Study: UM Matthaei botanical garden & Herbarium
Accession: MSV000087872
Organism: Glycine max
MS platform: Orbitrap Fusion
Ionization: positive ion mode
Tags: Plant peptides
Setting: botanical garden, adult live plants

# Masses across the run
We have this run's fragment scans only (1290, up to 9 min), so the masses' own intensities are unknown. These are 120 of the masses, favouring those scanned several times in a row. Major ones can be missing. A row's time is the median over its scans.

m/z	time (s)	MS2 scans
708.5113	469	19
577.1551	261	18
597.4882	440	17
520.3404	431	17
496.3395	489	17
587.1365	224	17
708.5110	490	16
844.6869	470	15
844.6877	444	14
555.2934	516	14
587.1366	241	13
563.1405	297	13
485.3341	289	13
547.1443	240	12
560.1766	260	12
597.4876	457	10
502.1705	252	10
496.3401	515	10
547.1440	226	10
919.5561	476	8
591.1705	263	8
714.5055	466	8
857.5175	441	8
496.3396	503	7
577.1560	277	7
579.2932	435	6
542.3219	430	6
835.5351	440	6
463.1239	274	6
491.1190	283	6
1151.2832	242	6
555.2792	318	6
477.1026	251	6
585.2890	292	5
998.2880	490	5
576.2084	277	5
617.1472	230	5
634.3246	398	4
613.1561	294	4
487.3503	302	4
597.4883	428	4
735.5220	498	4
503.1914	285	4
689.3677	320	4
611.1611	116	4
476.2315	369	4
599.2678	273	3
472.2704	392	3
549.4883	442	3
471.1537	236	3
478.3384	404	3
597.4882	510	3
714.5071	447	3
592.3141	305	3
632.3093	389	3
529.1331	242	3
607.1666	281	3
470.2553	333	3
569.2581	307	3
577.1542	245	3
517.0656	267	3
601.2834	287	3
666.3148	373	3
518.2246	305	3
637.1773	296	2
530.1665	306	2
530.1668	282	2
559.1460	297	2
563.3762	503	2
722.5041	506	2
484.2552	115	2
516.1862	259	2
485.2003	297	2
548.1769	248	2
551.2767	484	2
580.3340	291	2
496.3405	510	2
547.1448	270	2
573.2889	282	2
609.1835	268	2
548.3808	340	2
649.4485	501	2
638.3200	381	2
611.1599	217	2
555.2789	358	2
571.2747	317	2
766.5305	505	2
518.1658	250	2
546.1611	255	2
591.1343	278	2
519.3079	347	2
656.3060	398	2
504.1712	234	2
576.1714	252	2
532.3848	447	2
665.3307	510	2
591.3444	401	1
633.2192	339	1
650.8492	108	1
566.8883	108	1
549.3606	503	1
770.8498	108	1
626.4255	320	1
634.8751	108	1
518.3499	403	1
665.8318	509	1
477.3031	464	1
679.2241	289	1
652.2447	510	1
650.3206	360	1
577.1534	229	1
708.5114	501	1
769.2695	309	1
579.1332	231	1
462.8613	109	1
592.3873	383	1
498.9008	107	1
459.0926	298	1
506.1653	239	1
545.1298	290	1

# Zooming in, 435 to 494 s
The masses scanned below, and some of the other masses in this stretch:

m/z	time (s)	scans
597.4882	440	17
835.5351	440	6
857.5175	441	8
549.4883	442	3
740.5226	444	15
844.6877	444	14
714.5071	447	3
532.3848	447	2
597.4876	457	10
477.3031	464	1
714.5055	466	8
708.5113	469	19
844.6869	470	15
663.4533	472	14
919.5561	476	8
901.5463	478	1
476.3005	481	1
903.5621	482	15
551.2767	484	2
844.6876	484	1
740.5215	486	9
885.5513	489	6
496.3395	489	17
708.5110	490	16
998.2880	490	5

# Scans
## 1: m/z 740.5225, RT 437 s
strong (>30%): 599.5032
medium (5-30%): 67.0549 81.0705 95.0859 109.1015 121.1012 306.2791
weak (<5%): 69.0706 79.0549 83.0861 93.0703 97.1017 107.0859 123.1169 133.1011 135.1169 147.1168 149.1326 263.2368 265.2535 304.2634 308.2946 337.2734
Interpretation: Lipid: PE 36:4 (C41H74NO8P, [M+H]+).
Fragment ions: 67.0549: C5H7+; 81.0705: C6H9+; 93.0703: C7H9+; 95.0859: C7H11+; 109.1015: C8H13+; 121.1012: C9H13+; 123.1169: C9H15+; 135.1169: C10H15+; 263.2368: C18H31O+; 306.2791: C20H36NO+; 599.5032: C39H67O4+

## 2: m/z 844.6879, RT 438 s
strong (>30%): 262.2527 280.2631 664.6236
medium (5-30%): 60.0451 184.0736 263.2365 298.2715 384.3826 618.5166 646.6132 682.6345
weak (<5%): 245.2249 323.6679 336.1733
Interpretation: C48H94NO10+; most likely C48H93NO10 as [M+H]+. No structure assigned. Confidence 0.97. Likely class: Sphingolipids.
Fragment ions: 60.0451: C2H6NO+; 262.2527: C18H32N+; 263.2365: C18H31O+; 280.2631: C18H34NO+; 384.3826: C24H50NO2+; 646.6132: C42H80NO3+; 664.6236: C42H82NO4+; 682.6345: C42H84NO5+

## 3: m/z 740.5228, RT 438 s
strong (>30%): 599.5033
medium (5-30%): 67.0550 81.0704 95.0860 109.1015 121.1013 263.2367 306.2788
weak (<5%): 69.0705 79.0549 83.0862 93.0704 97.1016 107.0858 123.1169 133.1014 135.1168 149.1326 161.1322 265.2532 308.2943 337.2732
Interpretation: phosphatidylethanolamine; PE 36:4; C41H74NO8P; [M+H]+. Only the total of carbons and double bonds is known.
Fragment ions: 67.0550: C5H7+; 69.0705: C5H9+; 81.0704: C6H9+; 83.0862: C6H11+; 93.0704: C7H9+; 95.0860: C7H11+; 109.1015: C8H13+; 121.1013: C9H13+; 263.2367: C18H31O+; 306.2788: C20H36NO+; 599.5033: C39H67O4+

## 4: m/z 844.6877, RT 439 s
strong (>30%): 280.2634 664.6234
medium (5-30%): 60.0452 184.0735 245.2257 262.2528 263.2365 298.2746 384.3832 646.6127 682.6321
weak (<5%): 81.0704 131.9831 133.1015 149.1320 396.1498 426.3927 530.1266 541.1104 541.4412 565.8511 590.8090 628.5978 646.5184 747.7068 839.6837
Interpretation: C48H94NO10+; most likely C48H93NO10 as [M+H]+. No structure assigned. Confidence 0.96.
Fragment ions: 60.0452: C2H6NO+; 81.0704: C6H9+; 245.2257: C18H29+; 262.2528: C18H32N+; 263.2365: C18H31O+; 280.2634: C18H34NO+; 298.2746: C18H36NO2+; 384.3832: C24H50NO2+; 426.3927: C26H52NO3+; 646.6127: C42H80NO3+; 664.6234: C42H82NO4+; 682.6321: C42H84NO5+

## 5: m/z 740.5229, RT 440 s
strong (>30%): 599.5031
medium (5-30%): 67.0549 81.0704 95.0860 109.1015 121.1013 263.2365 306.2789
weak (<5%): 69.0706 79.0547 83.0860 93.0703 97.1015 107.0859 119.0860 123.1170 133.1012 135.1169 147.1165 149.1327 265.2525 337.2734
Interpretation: phosphatidylethanolamine; PE 36:4; C41H74NO8P; [M+H]+. Sum composition; the individual chains are not resolved.
Fragment ions: 67.0549: C5H7+; 81.0704: C6H9+; 83.0860: C6H11+; 93.0703: C7H9+; 95.0860: C7H11+; 109.1015: C8H13+; 121.1013: C9H13+; 123.1170: C9H15+; 135.1169: C10H15+; 263.2365: C18H31O+; 306.2789: C20H36NO+; 337.2734: C21H37O3+; 599.5031: C39H67O4+

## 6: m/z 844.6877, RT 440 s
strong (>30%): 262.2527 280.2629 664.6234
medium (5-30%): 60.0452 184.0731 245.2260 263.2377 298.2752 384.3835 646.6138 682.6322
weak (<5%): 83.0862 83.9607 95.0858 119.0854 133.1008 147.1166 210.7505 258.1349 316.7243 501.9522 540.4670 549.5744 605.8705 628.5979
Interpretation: C48H94NO10+; most likely C48H93NO10 as [M+H]+. No structure assigned. Confidence 0.97.
Fragment ions: 60.0452: C2H6NO+; 245.2260: C18H29+; 262.2527: C18H32N+; 263.2377: C18H31O+; 280.2629: C18H34NO+; 298.2752: C18H36NO2+; 384.3835: C24H50NO2+; 646.6138: C42H80NO3+; 664.6234: C42H82NO4+; 682.6322: C42H84NO5+

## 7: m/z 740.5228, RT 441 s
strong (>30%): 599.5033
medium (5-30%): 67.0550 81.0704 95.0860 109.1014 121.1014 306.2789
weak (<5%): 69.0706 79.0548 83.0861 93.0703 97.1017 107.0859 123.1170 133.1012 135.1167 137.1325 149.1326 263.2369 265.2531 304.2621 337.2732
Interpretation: [M+H]+ of PE 36:4, C41H74NO8P (rule-based lipid annotation).
Fragment ions: 67.0550: C5H7+; 81.0704: C6H9+; 83.0861: C6H11+; 93.0703: C7H9+; 95.0860: C7H11+; 109.1014: C8H13+; 121.1014: C9H13+; 123.1170: C9H15+; 135.1167: C10H15+; 263.2369: C18H31O+; 306.2789: C20H36NO+; 337.2732: C21H37O3+; 599.5033: C39H67O4+

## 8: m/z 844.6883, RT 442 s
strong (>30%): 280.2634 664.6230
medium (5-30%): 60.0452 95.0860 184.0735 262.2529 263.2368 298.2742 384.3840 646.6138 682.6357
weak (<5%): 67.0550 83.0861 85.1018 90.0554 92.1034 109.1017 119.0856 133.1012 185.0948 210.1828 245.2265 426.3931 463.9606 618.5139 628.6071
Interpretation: C48H94NO10+; most likely C48H93NO10 as [M+H]+. No structure assigned. Confidence 0.97.
Fragment ions: 60.0452: C2H6NO+; 95.0860: C7H11+; 133.1012: C10H13+; 262.2529: C18H32N+; 263.2368: C18H31O+; 280.2634: C18H34NO+; 298.2742: C18H36NO2+; 384.3840: C24H50NO2+; 646.6138: C42H80NO3+; 664.6230: C42H82NO4+; 682.6357: C42H84NO5+

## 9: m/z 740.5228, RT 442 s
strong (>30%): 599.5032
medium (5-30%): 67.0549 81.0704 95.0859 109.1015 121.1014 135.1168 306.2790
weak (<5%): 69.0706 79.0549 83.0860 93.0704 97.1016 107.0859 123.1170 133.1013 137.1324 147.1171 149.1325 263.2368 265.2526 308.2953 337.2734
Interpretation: Level 3: PE 36:4 | C41H74NO8P | [M+H]+.
Fragment ions: 67.0549: C5H7+; 81.0704: C6H9+; 83.0860: C6H11+; 93.0704: C7H9+; 95.0859: C7H11+; 109.1015: C8H13+; 121.1014: C9H13+; 123.1170: C9H15+; 135.1168: C10H15+; 263.2368: C18H31O+; 306.2790: C20H36NO+; 337.2734: C21H37O3+; 599.5032: C39H67O4+

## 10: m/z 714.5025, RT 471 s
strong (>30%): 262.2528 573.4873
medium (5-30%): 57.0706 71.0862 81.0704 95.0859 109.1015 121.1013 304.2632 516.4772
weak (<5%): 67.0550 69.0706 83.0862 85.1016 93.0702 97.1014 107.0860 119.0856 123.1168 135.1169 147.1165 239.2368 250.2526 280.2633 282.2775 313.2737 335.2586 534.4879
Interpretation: Lipid PE 34:3 (C39H72NO8P, [M+H]+); chains and positions are not fixed. Confidence 0.94.
Fragment ions: 57.0706: C4H9+; 71.0862: C5H11+; 81.0704: C6H9+; 93.0702: C7H9+; 95.0859: C7H11+; 107.0860: C8H11+; 109.1015: C8H13+; 121.1013: C9H13+; 135.1169: C10H15+; 262.2528: C18H32N+; 304.2632: C20H34NO+; 516.4772: C34H62NO2+; 534.4879: C34H64NO3+; 573.4873: C37H65O4+

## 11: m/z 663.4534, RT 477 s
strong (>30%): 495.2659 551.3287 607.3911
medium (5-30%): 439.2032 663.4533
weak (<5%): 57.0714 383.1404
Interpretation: Neutral formula C42H63O4P ([M+H]+); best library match Tris(2,4-di-tert-butylphenyl)phosphate, SMILES CC(C)(C)c1ccc(OP(=O)(Oc2ccc(C(C)(C)C)cc2C(C)(C)C)Oc2ccc(C(C)(C)C)cc2C(C)(C)C)c(C(C)(C)C)c1.
Fragment ions: 383.1404: C22H24O4P+; 439.2032: C26H32O4P+; 495.2659: C30H40O4P+; 551.3287: C34H48O4P+; 607.3911: C38H56O4P+; 663.4533: C42H64O4P+ (precursor)

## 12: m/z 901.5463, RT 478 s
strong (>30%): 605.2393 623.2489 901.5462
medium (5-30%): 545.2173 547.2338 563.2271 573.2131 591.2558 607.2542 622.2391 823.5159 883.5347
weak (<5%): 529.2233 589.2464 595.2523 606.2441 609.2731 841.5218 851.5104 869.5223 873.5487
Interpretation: Tentative composition C55H73N4O7+. Confidence 0.64.
Fragment ions: 545.2173: C33H29N4O4+; 547.2338: C33H31N4O4+; 563.2271: C33H31N4O5+; 573.2131: C34H29N4O5+; 605.2393: C35H33N4O6+; 607.2542: C35H35N4O6+; 623.2489: C35H35N4O7+; 823.5159: C53H67N4O4+; 873.5487: C54H73N4O6+; 883.5347: C55H71N4O6+; 901.5462: C55H73N4O7+ (precursor)
Candidates for C55H72N4O7 [M+H]+, with the chance of each: C=CC1=C(C)C2=NC1=CC1=NC(=C(CC)C1=CO)C=c1[nH]c3c(c1C)C(=O)C(O)(C(=O)OC)C=3C1=NC(=C2)C(C)C1CCC(=O)OCC=C(C)CCCC(C)CCCC(C)CCCC(C)C: 50%; other: 50%

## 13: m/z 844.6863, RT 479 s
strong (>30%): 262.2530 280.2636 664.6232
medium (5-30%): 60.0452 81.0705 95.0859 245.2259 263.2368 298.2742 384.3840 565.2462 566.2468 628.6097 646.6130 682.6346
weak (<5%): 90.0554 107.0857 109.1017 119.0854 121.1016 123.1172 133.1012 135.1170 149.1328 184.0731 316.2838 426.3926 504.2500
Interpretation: A weak lead: HexCer 42:1;O4, C48H93NO10, [M+H]+. Confidence 0.61.
Fragment ions: 60.0452: C2H6NO+; 81.0705: C6H9+; 95.0859: C7H11+; 109.1017: C8H13+; 245.2259: C18H29+; 262.2530: C18H32N+; 263.2368: C18H31O+; 280.2636: C18H34NO+; 298.2742: C18H36NO2+; 316.2838: C18H38NO3+; 384.3840: C24H50NO2+; 646.6130: C42H80NO3+; 664.6232: C42H82NO4+; 682.6346: C42H84NO5+

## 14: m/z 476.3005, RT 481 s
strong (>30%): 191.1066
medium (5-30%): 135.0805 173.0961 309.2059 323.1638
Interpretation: [M+NH4]+ of C27H38O6, probably CCCCOCCOCC(O)COc1ccc(C(C)(C)c2ccc(OCC3CO3)cc2)cc1. Confidence 0.78. Likely class: Benzene and substituted derivatives.
Fragment ions: 135.0805: C9H11O+; 173.0961: C12H13O+; 191.1066: C12H15O2+; 309.2059: C18H29O4+
Candidates for C27H38O6 [M+NH4]+, with the chance of each: CCCCOCCOCC(O)COc1ccc(C(C)(C)c2ccc(OCC3CO3)cc2)cc1: 78%; other: 22%

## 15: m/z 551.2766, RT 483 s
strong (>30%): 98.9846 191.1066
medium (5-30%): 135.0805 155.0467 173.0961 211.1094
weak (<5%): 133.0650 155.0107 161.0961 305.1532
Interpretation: C29H44O8P+; most likely C29H43O8P as [M+H]+. No structure assigned. Confidence 0.91.
Fragment ions: 98.9846: H4O4P+; 135.0805: C9H11O+; 155.0467: C4H12O4P+; 173.0961: C12H13O+; 191.1066: C12H15O2+; 211.1094: C8H20O4P+
Candidates for C29H43O8P [M+H]+, with the chance of each: CCCCOP(=O)(OCCCC)OCC(O)COc1ccc(C(C)(C)c2ccc(OCC3CO3)cc2)cc1 (in silico): 20%; other: 80%

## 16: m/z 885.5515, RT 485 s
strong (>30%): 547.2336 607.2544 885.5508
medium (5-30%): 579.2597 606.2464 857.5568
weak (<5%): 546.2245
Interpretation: [M+H]+ of C55H72N4O6; a weak lead is Pheophytin-b, C=Cc1c(C)c2cc3nc(c4c5[nH]c(cc6nc(cc1[nH]2)C(C=O)=C6CC)c(C)c5C(=O)C4C(=O)OC)C(CCC(=O)OCC=C(C)CCCC(C)CCCC(C)CCCC(C)C)C3C or something close to it. Confidence 0.67. Likely class: Tetrapyrroles and derivatives.
Fragment ions: 547.2336: C33H31N4O4+; 579.2597: C34H35N4O5+; 606.2464: C35H34N4O6+•; 607.2544: C35H35N4O6+; 857.5568: C54H73N4O5+; 885.5508: C55H73N4O6+ (precursor)

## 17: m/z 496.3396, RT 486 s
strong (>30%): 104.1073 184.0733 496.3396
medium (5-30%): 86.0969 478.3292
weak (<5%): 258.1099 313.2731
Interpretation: [M+H]+ of LPC 16:0, C24H50NO7P (rule-based lipid annotation).
Fragment ions: 86.0969: C5H12N+; 104.1073: C5H14NO+; 184.0733: C5H15NO4P+; 478.3292: C24H49NO6P+; 496.3396: C24H51NO7P+ (precursor)

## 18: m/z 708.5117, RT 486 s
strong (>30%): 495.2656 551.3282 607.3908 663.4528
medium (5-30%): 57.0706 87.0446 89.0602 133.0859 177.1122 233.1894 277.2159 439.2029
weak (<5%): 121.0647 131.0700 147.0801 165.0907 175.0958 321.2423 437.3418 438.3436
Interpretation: Neutral losses: C2H7N to 663.4528. Fragments with one fitting formula: 89.0602 C4H9O2+, 87.0446 C4H7O2+, 57.0706 C4H9+. Often a marker: 89.0602 (polyethylene glycol unit); isomers are possible.

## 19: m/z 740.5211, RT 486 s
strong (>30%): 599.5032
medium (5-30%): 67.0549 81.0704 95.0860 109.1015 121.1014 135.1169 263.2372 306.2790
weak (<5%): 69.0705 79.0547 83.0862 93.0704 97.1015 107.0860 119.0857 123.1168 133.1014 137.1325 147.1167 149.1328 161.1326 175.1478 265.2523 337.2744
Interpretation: Lipid: PE 36:4 (C41H74NO8P, [M+H]+). Only the total of carbons and double bonds is known.
Fragment ions: 67.0549: C5H7+; 69.0705: C5H9+; 81.0704: C6H9+; 83.0862: C6H11+; 93.0704: C7H9+; 95.0860: C7H11+; 109.1015: C8H13+; 121.1014: C9H13+; 123.1168: C9H15+; 135.1169: C10H15+; 263.2372: C18H31O+; 306.2790: C20H36NO+; 337.2744: C21H37O3+; 599.5032: C39H67O4+

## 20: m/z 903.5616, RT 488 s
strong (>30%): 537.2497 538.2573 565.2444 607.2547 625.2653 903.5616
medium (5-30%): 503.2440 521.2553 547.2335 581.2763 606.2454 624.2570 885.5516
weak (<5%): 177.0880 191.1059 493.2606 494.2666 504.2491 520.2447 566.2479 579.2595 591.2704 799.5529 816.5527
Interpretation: [M+H]+ of C55H74N4O7; a weak lead is C=Cc1c(C)c2cc3nc(c4c5nc(cc6[nH]c(cc1[nH]2)c(C)c6CC)C(C)=C5C(=O)OC4(O)C(=O)OC)C(CCC(=O)OCC=C(C)CCCC(C)CCCC(C)CCCC(C)C)C3C or something close to it. Confidence 0.63. Likely class: Tetrapyrroles and derivatives.
Fragment ions: 537.2497: C32H33N4O4+; 547.2335: C33H31N4O4+; 565.2444: C33H33N4O5+; 581.2763: C34H37N4O5+; 606.2454: C35H34N4O6+•; 607.2547: C35H35N4O6+; 625.2653: C35H37N4O7+; 885.5516: C55H73N4O6+; 903.5616: C55H75N4O7+ (precursor)

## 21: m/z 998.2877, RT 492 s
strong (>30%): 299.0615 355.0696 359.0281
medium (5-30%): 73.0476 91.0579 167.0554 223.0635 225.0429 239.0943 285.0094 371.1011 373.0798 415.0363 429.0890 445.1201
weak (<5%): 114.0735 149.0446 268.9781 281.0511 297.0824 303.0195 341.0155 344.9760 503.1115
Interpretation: Likely siloxane background ion. Confidence 0.95.

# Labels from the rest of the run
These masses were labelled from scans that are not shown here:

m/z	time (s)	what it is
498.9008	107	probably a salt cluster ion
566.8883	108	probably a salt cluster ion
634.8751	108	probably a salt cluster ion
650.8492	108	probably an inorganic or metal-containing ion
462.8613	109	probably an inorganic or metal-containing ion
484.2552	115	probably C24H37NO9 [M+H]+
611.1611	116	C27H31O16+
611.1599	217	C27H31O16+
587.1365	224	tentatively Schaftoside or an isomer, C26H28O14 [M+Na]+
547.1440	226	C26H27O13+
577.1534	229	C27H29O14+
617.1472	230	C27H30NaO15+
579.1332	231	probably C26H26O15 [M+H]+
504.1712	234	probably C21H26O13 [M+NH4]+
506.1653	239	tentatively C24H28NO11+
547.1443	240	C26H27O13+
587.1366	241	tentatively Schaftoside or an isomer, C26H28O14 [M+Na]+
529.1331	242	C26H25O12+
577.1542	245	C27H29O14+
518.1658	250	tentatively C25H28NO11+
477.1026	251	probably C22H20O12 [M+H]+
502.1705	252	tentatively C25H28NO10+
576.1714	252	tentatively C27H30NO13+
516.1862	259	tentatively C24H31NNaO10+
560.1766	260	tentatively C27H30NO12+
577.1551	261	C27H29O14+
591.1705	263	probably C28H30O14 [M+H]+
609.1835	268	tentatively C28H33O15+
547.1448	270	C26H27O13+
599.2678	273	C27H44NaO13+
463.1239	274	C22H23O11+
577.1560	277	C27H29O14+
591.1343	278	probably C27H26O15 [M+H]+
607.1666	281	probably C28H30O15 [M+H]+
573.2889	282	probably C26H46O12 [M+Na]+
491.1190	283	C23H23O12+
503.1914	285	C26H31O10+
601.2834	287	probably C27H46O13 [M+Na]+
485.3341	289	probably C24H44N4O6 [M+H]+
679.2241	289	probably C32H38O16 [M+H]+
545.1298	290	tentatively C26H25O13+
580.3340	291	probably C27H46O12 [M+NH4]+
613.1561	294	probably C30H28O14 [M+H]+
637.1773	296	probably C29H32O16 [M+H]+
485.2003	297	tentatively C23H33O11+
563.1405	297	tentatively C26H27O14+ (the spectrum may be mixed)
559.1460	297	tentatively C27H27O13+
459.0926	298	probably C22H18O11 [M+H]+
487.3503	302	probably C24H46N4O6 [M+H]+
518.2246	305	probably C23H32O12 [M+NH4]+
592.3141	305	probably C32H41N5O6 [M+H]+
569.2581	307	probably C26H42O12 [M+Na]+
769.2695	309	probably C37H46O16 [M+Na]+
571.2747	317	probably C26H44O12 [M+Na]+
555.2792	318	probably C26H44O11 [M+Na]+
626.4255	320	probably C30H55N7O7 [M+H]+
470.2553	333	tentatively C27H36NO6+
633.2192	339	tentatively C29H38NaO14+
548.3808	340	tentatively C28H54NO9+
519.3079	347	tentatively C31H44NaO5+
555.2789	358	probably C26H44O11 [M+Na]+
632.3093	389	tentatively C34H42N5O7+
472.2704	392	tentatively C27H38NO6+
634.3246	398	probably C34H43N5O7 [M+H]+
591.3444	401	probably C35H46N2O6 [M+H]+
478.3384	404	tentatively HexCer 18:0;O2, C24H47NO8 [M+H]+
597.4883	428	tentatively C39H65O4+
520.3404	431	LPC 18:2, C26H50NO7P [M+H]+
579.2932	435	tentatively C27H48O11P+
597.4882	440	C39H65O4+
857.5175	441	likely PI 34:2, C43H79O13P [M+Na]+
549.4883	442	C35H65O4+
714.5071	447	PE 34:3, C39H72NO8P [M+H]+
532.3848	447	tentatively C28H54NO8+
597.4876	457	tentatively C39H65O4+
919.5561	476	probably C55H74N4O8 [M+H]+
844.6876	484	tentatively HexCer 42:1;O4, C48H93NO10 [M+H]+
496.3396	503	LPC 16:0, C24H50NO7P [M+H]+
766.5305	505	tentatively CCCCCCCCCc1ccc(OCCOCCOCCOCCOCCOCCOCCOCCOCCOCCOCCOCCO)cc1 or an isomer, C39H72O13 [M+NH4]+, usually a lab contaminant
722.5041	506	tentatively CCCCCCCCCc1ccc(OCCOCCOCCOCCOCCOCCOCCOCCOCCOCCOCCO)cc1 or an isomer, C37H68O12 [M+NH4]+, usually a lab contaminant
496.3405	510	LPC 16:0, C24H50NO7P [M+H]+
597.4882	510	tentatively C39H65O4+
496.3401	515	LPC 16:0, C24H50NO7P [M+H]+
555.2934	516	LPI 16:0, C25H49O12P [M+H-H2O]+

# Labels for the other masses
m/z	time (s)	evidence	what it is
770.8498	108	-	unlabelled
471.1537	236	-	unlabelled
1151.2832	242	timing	probably [2M+Na]+ of the molecule that gives 587.1366 (tentatively Schaftoside or an isomer)
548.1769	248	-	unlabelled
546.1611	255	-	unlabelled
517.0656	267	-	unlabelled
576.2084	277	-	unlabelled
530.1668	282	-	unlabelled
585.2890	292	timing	probably [M+Na]+ of the molecule that gives 580.3340 (C27H46O12)
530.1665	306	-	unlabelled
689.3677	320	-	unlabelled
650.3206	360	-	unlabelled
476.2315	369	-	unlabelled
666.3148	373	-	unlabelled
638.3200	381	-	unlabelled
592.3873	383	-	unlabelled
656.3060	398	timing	probably [M+Na]+ of the molecule that gives 634.3246 (C34H43N5O7)
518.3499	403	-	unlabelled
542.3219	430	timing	probably [M+Na]+ of the molecule that gives 520.3404 (LPC 18:2)
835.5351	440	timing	probably [M+H]+ of the molecule that gives 857.5175 (likely PI 34:2)
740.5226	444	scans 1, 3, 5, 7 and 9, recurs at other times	PE 36:4, C41H74NO8P [M+H]+ (perhaps background, or a peak's tail)
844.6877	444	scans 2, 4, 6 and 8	probably C48H93NO10 [M+H]+
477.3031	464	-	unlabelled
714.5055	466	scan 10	PE 34:3, C39H72NO8P [M+H]+
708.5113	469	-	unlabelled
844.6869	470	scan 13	tentatively HexCer 42:1;O4, C48H93NO10 [M+H]+
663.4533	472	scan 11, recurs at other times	putatively Tris(2,4-di-tert-butylphenyl)phosphate, C42H63O4P [M+H]+, usually a lab contaminant (perhaps background, or a peak's tail)
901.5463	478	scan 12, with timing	probably [M+H-H2O]+ of the molecule that gives 919.5561 (C55H74N4O8)
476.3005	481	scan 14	likely CCCCOCCOCC(O)COc1ccc(C(C)(C)c2ccc(OCC3CO3)cc2)cc1, C27H38O6 [M+NH4]+, usually a lab contaminant
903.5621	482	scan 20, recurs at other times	tentatively C=Cc1c(C)c2cc3nc(c4c5nc(cc6[nH]c(cc1[nH]2)c(C)c6CC)C(C)=C5C(=O)OC4(O)C(=O)OC)C(CCC(=O)OCC=C(C)CCCC(C)CCCC(C)CCCC(C)C)C3C or an isomer, C55H74N4O7 [M+H]+ (perhaps background, or a peak's tail)
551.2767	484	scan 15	probably C29H43O8P [M+H]+
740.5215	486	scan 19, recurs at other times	PE 36:4, C41H74NO8P [M+H]+ (perhaps background, or a peak's tail)
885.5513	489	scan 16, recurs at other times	tentatively Pheophytin-b or an isomer, C55H72N4O6 [M+H]+ (perhaps background, or a peak's tail)
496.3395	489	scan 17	LPC 16:0, C24H50NO7P [M+H]+
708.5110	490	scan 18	unlabelled
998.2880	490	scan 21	probably a siloxane background ion
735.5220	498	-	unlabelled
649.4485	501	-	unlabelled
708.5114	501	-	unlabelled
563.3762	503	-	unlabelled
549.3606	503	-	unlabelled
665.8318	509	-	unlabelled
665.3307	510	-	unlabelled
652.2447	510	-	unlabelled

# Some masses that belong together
- At 241 s, 2 masses probably come from one molecule, tentatively Schaftoside or an isomer (C26H28O14): 587.1366 [M+Na]+ and 1151.2832 [2M+Na]+.
- At 291 s, 2 masses probably come from one molecule, C27H46O12: 580.3340 [M+NH4]+ and 585.2890 [M+Na]+.
- At 398 s, 2 masses probably come from one molecule, C34H43N5O7: 634.3246 [M+H]+ and 656.3060 [M+Na]+.
- At 431 s, 2 masses probably come from one molecule, LPC 18:2 (C26H50NO7P): 520.3404 [M+H]+ and 542.3219 [M+Na]+.
- At 441 s, 2 masses probably come from one molecule, likely PI 34:2 (C43H79O13P): 857.5175 [M+Na]+ and 835.5351 [M+H]+.
- At 476 s, 2 masses probably come from one molecule, C55H74N4O8: 919.5561 [M+H]+ and 901.5463 [M+H-H2O]+.